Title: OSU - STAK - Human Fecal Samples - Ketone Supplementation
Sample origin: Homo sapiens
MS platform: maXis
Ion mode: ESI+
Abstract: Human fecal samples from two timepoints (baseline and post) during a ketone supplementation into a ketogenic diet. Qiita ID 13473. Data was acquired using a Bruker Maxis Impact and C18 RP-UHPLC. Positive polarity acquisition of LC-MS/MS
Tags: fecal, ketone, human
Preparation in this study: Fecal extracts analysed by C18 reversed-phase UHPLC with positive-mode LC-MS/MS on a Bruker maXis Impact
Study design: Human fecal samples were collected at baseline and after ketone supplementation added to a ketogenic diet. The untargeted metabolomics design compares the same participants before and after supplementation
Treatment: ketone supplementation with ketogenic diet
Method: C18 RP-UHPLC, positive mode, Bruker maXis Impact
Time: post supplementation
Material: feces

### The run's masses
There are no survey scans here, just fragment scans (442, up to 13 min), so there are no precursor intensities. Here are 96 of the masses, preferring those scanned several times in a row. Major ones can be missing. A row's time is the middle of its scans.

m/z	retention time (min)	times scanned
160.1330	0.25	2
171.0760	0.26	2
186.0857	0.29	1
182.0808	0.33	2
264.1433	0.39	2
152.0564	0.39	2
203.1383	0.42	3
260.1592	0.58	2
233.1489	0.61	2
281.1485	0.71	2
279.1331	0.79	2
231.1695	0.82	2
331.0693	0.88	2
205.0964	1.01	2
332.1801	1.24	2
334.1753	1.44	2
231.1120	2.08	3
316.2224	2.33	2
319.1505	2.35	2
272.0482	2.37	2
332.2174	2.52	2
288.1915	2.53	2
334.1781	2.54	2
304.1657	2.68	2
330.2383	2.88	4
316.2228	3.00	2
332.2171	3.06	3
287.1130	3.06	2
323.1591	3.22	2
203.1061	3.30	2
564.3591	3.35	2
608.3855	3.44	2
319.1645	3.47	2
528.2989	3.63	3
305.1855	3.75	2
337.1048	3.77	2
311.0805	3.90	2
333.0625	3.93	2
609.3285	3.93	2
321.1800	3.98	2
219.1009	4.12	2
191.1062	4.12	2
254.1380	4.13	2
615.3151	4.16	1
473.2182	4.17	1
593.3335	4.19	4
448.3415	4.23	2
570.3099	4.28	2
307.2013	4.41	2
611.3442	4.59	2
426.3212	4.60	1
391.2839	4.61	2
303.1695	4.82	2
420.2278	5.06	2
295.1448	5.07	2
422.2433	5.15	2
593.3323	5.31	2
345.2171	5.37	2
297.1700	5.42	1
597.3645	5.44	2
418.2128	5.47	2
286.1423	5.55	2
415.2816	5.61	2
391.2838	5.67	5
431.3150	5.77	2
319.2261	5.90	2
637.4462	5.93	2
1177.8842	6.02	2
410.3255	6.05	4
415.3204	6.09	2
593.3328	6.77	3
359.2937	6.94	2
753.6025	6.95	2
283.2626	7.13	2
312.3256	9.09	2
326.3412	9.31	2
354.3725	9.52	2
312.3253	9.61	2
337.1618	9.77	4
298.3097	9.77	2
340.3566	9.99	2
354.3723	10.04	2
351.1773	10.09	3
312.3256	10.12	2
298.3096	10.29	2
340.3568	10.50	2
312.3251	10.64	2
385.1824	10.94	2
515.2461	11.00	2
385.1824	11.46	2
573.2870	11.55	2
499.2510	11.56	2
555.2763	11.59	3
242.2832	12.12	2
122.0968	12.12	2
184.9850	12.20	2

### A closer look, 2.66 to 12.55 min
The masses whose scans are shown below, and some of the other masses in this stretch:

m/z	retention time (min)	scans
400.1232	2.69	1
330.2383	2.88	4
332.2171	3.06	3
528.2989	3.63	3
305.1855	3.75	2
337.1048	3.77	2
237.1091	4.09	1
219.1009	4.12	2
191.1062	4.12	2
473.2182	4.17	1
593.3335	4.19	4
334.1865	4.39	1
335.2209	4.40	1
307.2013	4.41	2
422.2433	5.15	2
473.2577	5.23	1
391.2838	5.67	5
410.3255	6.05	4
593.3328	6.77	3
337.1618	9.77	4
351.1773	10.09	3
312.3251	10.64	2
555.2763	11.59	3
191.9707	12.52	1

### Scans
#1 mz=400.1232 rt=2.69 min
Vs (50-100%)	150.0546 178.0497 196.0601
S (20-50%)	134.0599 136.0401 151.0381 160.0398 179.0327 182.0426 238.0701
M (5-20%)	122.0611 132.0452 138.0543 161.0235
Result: The ion is C17H22NO10+.
Assigned peaks: m/z 132.0452 C8H6NO+; m/z 134.0599 C8H8NO+; m/z 136.0401 C7H6NO2+; m/z 138.0543 C7H8NO2+; m/z 150.0546 C8H8NO2+; m/z 151.0381 C8H7O3+; m/z 160.0398 C9H6NO2+; m/z 161.0235 C9H5O3+; m/z 178.0497 C9H8NO3+; m/z 196.0601 C9H10NO4+; m/z 238.0701 C11H12NO5+

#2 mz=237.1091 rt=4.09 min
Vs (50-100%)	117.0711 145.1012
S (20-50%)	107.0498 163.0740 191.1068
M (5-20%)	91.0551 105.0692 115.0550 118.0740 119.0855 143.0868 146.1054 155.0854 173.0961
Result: No annotation.

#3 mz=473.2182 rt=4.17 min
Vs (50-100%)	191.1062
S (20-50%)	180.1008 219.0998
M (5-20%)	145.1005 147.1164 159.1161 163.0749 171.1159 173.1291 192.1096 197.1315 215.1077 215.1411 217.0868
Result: Best ion formula, uncertain: C26H33O8+. A better scan would help confirm this.
Assigned peaks: m/z 145.1005 C11H13+; m/z 147.1164 C11H15+; m/z 159.1161 C12H15+; m/z 163.0749 C10H11O2+; m/z 171.1159 C13H15+; m/z 191.1062 C12H15O2+; m/z 197.1315 C15H17+; m/z 215.1077 C14H15O2+; m/z 217.0868 C13H13O3+

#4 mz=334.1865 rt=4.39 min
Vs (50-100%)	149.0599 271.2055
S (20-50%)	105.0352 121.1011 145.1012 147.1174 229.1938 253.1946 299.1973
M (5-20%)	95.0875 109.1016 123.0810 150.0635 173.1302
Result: By mass alone: 123.0810 C8H11O+, 121.1011 C9H13+, 109.1016 C8H13+.

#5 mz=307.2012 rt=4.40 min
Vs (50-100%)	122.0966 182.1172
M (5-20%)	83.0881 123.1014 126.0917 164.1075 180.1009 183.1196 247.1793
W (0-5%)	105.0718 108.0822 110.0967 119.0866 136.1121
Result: Best ion formula, uncertain: C17H27N2O3+.
Assigned peaks: m/z 122.0966 C8H12N+; m/z 126.0917 C7H12NO+; m/z 136.1121 C9H14N+; m/z 164.1075 C10H14NO+; m/z 182.1172 C10H16NO2+; m/z 247.1793 C15H23N2O+

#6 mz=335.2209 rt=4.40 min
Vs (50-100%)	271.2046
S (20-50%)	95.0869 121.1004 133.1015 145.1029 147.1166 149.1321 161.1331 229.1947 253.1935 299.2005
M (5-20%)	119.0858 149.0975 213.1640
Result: Ion C20H31O4+, likely [M+H]+ of C20H30O4; structure open.
Candidates for C20H30O4 [M+H]+, with the chance of each: C=CC1(C)CC(O)C2(CCC3C(C)(C(=O)O)CCCC3(C)C2=O)C1: 0.16; not listed: 0.84
Assigned peaks: m/z 119.0858 C9H11+; m/z 121.1004 C9H13+; m/z 133.1015 C10H13+; m/z 147.1166 C11H15+; m/z 149.1321 C11H17+; m/z 161.1331 C12H17+; m/z 213.1640 C16H21+; m/z 229.1947 C17H25+; m/z 271.2046 C19H27O+; m/z 299.2005 C20H27O2+

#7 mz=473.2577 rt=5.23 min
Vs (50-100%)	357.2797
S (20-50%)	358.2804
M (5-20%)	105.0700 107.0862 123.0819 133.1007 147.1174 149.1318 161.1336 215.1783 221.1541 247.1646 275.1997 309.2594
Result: Best ion formula, uncertain: C24H41O7S+. A better scan would help confirm this.

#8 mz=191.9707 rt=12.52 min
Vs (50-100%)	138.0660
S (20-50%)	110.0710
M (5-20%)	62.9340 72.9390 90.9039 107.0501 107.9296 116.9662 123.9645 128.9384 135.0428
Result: Unknown.

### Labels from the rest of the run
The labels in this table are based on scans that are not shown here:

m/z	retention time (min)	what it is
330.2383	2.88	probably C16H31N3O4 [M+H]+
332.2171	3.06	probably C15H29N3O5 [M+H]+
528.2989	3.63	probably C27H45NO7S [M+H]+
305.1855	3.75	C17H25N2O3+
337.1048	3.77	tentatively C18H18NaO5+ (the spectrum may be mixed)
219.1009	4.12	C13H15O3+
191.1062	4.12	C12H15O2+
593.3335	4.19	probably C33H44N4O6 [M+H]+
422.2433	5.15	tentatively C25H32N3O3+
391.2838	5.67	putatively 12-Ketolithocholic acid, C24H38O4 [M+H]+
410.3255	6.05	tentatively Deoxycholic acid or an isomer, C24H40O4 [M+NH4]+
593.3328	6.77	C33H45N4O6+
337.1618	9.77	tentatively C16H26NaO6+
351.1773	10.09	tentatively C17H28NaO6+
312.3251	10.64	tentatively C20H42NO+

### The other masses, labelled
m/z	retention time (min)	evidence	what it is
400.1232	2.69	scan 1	C17H22NO10+
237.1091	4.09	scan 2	not assigned
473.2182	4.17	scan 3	tentatively C26H33O8+
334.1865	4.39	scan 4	not assigned
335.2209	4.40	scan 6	probably C20H30O4 [M+H]+
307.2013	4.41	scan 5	tentatively C17H27N2O3+
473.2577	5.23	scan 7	tentatively C24H41O7S+
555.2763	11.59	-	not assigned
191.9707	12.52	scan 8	not assigned